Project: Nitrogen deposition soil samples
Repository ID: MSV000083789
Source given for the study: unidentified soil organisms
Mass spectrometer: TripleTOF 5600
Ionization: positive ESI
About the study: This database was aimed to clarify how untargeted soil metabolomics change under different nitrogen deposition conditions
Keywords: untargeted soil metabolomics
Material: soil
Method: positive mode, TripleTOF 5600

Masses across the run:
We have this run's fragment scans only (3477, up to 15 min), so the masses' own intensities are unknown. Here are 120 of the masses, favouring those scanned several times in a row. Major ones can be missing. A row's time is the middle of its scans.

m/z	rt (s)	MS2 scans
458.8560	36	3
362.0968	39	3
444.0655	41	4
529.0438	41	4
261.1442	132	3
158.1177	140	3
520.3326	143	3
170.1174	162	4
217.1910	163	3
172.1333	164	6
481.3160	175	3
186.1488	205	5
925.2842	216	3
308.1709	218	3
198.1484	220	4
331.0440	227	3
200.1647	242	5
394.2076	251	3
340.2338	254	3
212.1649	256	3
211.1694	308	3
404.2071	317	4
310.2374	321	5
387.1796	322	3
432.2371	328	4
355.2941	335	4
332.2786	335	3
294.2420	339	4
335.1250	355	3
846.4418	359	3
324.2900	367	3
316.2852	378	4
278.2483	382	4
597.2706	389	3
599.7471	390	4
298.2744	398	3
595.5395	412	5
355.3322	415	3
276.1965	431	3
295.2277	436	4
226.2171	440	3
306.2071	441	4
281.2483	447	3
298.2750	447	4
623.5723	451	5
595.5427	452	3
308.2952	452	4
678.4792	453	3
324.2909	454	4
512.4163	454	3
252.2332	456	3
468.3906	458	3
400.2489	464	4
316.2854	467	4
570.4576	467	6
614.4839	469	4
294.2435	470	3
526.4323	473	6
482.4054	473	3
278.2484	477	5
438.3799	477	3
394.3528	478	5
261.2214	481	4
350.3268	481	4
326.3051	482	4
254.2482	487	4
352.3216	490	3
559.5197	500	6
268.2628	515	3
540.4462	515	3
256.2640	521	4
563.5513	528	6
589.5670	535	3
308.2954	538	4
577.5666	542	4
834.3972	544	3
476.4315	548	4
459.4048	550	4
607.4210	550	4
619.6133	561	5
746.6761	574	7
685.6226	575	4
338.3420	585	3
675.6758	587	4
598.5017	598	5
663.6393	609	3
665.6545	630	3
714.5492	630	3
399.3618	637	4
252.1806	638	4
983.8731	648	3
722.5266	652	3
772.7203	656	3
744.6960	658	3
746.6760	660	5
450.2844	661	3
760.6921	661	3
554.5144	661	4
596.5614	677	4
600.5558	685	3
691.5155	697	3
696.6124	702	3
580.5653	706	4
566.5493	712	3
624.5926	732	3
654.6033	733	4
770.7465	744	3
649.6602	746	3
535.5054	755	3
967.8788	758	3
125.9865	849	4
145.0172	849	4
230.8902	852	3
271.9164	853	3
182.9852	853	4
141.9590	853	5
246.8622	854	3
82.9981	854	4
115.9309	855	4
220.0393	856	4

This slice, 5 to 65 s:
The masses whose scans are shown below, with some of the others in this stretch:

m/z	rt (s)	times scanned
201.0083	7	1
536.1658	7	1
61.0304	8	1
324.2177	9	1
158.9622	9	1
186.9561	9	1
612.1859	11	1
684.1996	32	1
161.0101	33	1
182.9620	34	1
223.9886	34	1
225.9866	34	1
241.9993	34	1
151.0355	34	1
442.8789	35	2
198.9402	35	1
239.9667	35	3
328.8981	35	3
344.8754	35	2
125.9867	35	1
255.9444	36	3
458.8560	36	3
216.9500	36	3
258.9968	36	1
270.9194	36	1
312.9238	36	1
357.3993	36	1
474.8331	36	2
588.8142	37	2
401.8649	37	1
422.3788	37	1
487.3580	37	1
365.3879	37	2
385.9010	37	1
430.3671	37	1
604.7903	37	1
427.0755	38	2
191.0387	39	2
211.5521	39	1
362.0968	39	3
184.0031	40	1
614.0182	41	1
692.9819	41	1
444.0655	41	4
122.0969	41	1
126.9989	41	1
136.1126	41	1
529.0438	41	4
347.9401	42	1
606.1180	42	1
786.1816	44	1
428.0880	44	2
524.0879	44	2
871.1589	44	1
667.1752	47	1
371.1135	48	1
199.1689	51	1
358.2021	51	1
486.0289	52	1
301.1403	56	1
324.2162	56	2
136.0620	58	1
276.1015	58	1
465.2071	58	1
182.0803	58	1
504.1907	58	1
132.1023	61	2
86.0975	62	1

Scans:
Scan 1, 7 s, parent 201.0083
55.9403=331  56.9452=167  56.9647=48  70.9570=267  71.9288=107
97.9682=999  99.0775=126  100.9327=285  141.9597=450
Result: Reads as inorganic or metal-containing ion. Estimated probability 0.80.

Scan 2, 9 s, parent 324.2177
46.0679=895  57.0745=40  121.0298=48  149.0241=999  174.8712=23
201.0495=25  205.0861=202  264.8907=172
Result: C18H30NO4+; most likely C18H26O4 as [M+NH4]+. No structure assigned. Some main peaks are unassigned, so the spectrum may be mixed.

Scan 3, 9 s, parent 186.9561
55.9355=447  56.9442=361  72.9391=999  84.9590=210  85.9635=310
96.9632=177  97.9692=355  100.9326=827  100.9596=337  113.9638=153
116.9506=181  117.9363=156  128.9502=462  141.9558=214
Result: Reads as inorganic or metal-containing ion. Estimated probability 0.80.

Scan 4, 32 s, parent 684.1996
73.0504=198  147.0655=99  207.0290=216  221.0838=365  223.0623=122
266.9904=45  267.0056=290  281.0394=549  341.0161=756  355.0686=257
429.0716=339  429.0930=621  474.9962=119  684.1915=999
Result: Reads as siloxane background ion. Estimated probability 0.95.

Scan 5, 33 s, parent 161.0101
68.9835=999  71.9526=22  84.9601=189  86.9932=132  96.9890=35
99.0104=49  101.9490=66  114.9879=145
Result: Reads as inorganic or metal-containing ion. Estimated probability 0.80.

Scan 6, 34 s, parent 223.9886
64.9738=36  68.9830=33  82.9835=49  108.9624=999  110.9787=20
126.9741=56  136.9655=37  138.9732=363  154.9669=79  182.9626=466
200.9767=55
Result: Reads as inorganic or metal-containing ion. Estimated probability 0.80.

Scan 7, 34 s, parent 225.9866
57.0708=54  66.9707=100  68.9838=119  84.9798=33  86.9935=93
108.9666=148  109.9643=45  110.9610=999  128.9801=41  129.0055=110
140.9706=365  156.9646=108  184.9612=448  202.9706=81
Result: Reads as inorganic or metal-containing ion. Estimated probability 0.80.

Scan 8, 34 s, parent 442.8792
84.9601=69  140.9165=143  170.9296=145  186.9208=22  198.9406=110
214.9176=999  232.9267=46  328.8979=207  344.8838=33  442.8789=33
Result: Reads as inorganic or metal-containing ion. Estimated probability 0.80.

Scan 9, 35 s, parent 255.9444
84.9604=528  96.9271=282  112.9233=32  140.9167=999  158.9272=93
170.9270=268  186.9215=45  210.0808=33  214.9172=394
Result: Reads as inorganic or metal-containing ion. Estimated probability 0.80.

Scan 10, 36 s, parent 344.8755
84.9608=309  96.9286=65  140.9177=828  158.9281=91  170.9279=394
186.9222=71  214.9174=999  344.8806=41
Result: Reads as inorganic or metal-containing ion. Estimated probability 0.80.

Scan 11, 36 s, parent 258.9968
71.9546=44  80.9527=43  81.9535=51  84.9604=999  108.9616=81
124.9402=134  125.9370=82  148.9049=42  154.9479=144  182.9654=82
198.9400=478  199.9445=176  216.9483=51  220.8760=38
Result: Reads as inorganic or metal-containing ion. Estimated probability 0.80.

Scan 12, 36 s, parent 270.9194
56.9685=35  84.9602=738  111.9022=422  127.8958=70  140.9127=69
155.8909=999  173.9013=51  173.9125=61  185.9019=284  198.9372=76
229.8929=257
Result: Reads as inorganic or metal-containing ion. Estimated probability 0.80.

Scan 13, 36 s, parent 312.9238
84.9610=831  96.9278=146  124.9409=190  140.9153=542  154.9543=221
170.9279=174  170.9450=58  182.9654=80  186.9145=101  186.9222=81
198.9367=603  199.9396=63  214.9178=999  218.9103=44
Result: Reads as inorganic or metal-containing ion. Estimated probability 0.80.

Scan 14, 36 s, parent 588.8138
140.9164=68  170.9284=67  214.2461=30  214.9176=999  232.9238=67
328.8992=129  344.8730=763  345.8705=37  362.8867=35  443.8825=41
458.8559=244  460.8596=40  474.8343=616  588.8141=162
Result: Reads as inorganic or metal-containing ion. Estimated probability 0.80.

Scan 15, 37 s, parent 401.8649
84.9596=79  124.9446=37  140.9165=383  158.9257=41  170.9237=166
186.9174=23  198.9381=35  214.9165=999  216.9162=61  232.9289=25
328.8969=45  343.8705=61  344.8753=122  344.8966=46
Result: Reads as inorganic or metal-containing ion. Estimated probability 0.80.

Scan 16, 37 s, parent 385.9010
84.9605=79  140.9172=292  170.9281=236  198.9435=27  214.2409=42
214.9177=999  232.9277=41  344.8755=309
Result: Reads as inorganic or metal-containing ion. Estimated probability 0.80.

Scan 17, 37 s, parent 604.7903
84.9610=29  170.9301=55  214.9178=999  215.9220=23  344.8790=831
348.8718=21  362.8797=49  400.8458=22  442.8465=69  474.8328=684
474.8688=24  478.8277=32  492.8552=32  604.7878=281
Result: Reads as inorganic or metal-containing ion. Estimated probability 0.80.

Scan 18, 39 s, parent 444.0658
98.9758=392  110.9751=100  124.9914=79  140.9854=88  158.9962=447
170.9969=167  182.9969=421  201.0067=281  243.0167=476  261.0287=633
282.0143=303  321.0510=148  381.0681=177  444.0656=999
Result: Neutral losses: C6H10O5 to 282.0143. No formula scored well. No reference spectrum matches.

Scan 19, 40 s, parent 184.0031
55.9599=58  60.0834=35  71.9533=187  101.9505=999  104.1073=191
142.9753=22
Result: Reads as inorganic or metal-containing ion. Estimated probability 0.80.

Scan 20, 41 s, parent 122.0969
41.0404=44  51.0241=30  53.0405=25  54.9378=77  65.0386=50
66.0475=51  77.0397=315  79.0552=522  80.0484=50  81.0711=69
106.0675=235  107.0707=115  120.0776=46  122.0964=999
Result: Composition C8H12N+; not identified further. Estimated probability 1.00. Likely class: Pyridines and derivatives.
Assigned peaks: 51.0241 C4H3+ | 65.0386 C5H5+ | 77.0397 C6H5+ | 79.0552 C6H7+ | 80.0484 C5H6N+ | 81.0711 C6H9+ | 122.0964 C8H12N+ (precursor)

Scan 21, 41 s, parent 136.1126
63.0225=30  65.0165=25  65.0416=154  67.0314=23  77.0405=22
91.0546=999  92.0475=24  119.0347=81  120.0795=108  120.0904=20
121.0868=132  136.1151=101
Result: Neutral losses: C2H7N to 91.0546. Ranked ion formulas (unconfirmed): C9H14N+ 0.73. Top candidate: [M+H]+ of C9H13N. Under C9H14N+: fragment formulas: 120.0795 C8H10N+, 91.0546 C7H7+. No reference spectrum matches.

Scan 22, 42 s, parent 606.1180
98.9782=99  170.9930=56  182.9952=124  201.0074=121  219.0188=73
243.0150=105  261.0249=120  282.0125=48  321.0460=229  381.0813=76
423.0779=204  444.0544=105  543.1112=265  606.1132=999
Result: Neutral losses: C12H20O10 to 282.0125. No formula scored well. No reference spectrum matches.

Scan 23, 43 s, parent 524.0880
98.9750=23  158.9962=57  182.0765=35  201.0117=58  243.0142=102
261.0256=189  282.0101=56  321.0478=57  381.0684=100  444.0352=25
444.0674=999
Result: Ranked ion formulas (unconfirmed): C26H17F3N3O4S+ 0.35. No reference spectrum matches.

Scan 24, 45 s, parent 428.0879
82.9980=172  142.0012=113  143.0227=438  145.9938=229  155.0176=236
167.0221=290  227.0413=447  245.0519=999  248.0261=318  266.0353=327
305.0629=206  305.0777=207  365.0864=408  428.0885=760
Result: Neutral losses: C6H10O5 to 266.0353, C6H12O6 to 248.0261. No formula scored well. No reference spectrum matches.

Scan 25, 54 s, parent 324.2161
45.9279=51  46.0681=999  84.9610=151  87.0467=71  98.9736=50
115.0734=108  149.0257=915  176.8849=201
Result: Best ion formula, uncertain: C18H30NO4+. This scan alone may not settle the call. Some main peaks are unassigned, so the spectrum may be mixed.

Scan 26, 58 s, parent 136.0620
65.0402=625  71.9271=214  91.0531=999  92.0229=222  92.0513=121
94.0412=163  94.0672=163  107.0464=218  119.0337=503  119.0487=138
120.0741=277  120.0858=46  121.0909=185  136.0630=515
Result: Best ion formula, uncertain: C5H6N5+. Some main peaks are unassigned, so the spectrum may be mixed.

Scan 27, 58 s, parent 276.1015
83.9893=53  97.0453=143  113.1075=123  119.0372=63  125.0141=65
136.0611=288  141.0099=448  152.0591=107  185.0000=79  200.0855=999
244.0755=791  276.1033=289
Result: Neutral losses: CH4O to 244.0755. Fragments with one fitting formula: 113.1075 C6H13N2+. Ranked ion formulas (unconfirmed): C10H18N3O4S+ 0.21. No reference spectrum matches.

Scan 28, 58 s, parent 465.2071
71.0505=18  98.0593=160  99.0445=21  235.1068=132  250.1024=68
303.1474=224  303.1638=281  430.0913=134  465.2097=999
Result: C19H33N2O11+; most likely C19H32N2O11 as [M+H]+. No structure assigned. This scan alone may not settle the call. Estimated probability 0.85.
Structure candidates for C19H32N2O11 [M+H]+, most likely first: COC1=C(NC(CCC(N)=O)COC2OC(CO)C(O)C(O)C2O)CC(O)(CO)CC1=O, p=0.31 | COC1=C(NC(CCC(N)=O)COC2C(CO)OC(O)C(O)C2O)CC(O)(CO)CC1=O, p=0.14 | COC1=C(NC(CO)CCC(N)=O)CC(CO)(OC2C(CO)OC(O)C(O)C2O)CC1=O, p=0.03 | not listed, p=0.52
Assigned peaks: 71.0505 C4H7O+ | 98.0593 C5H8NO+ | 99.0445 C5H7O2+ | 235.1068 C12H15N2O3+ | 465.2097 C19H33N2O11+ (precursor)

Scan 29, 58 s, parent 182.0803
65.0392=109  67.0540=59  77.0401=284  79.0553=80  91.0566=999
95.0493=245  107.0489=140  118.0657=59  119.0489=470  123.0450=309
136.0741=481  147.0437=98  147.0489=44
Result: Composition C9H12NO3+; not identified further. Estimated probability 1.00. Likely class: Carboxylic acids and derivatives.
Assigned peaks: 65.0392 C5H5+ | 67.0540 C5H7+ | 77.0401 C6H5+ | 79.0553 C6H7+ | 95.0493 C6H7O+ | 107.0489 C7H7O+ | 118.0657 C8H8N+ | 119.0489 C8H7O+ | 123.0450 C7H7O2+ | 147.0437 C9H7O2+

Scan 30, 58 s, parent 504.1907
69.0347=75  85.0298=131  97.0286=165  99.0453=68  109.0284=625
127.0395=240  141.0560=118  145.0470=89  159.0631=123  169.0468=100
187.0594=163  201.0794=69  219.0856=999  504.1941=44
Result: C18H34NO15+; most likely C18H30O15 as [M+NH4]+. No structure assigned. Estimated probability 0.95.
Assigned peaks: 69.0347 C4H5O+ | 85.0298 C4H5O2+ | 97.0286 C5H5O2+ | 99.0453 C5H7O2+ | 109.0284 C6H5O2+ | 127.0395 C6H7O3+ | 141.0560 C7H9O3+ | 187.0594 C8H11O5+ | 219.0856 C9H15O6+ | 504.1941 C18H34NO15+ (precursor)

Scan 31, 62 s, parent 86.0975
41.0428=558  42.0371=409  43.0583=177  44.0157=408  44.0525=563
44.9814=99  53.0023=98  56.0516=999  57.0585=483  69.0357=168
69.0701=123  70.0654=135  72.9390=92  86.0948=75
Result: Neutral losses: NH3 to 69.0701. Fragments with one fitting formula: 70.0654 C4H8N+, 69.0701 C5H9+. No formula scored well. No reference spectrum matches.

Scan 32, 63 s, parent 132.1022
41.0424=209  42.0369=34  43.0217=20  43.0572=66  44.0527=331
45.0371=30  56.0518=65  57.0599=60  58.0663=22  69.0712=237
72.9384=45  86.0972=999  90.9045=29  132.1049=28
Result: Tentatively Leucine, CC(C)CC(N)C(=O)O or a related isomer (C6H13NO2, [M+H]+). Estimated probability 0.58. Likely class: Carboxylic acids and derivatives. This scan alone may not settle the call.
Assigned peaks: 69.0712 C5H9+ | 86.0972 C5H12N+

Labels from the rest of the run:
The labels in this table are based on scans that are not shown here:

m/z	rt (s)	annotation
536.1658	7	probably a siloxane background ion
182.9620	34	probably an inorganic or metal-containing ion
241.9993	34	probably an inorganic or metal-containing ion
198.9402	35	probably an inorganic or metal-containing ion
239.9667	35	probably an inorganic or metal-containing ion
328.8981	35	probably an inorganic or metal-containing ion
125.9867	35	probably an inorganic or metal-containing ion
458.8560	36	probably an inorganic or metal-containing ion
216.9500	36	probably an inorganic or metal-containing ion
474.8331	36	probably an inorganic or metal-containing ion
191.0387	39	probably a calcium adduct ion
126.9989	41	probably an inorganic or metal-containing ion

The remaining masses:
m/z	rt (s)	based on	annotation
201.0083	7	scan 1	probably an inorganic or metal-containing ion
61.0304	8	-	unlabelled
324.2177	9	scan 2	probably C18H26O4 [M+NH4]+ (the spectrum may be mixed)
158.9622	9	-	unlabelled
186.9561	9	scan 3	probably an inorganic or metal-containing ion
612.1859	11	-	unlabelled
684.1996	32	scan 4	probably a siloxane background ion
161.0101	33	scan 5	probably an inorganic or metal-containing ion
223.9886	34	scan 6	probably an inorganic or metal-containing ion
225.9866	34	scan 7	probably an inorganic or metal-containing ion
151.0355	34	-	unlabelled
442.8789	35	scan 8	probably an inorganic or metal-containing ion
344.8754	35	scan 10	probably an inorganic or metal-containing ion
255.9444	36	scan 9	probably an inorganic or metal-containing ion
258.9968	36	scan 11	probably an inorganic or metal-containing ion
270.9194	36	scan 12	probably an inorganic or metal-containing ion
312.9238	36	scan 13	probably an inorganic or metal-containing ion
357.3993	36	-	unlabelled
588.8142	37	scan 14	probably an inorganic or metal-containing ion
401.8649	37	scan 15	probably an inorganic or metal-containing ion
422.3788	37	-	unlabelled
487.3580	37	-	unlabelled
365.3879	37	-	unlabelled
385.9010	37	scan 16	probably an inorganic or metal-containing ion
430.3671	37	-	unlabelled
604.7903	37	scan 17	probably an inorganic or metal-containing ion
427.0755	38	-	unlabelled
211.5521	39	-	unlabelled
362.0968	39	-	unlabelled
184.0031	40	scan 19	probably an inorganic or metal-containing ion
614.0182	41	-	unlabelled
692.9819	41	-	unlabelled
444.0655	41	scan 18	unlabelled
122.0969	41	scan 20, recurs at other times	C8H12N+ (perhaps background, or a peak's tail)
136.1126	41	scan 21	unlabelled
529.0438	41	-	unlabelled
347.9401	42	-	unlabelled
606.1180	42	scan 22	unlabelled
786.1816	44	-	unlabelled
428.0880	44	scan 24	unlabelled
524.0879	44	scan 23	unlabelled
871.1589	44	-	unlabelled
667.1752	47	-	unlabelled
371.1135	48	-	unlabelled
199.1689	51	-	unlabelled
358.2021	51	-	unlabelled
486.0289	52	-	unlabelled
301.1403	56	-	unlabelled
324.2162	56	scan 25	tentatively C18H30NO4+ (the spectrum may be mixed)
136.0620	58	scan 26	tentatively C5H6N5+ (the spectrum may be mixed)
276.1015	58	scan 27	unlabelled
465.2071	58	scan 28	probably C19H32N2O11 [M+H]+
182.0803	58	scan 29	C9H12NO3+
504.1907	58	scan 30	probably C18H30O15 [M+NH4]+
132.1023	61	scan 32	tentatively Leucine or an isomer, C6H13NO2 [M+H]+
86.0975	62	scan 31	unlabelled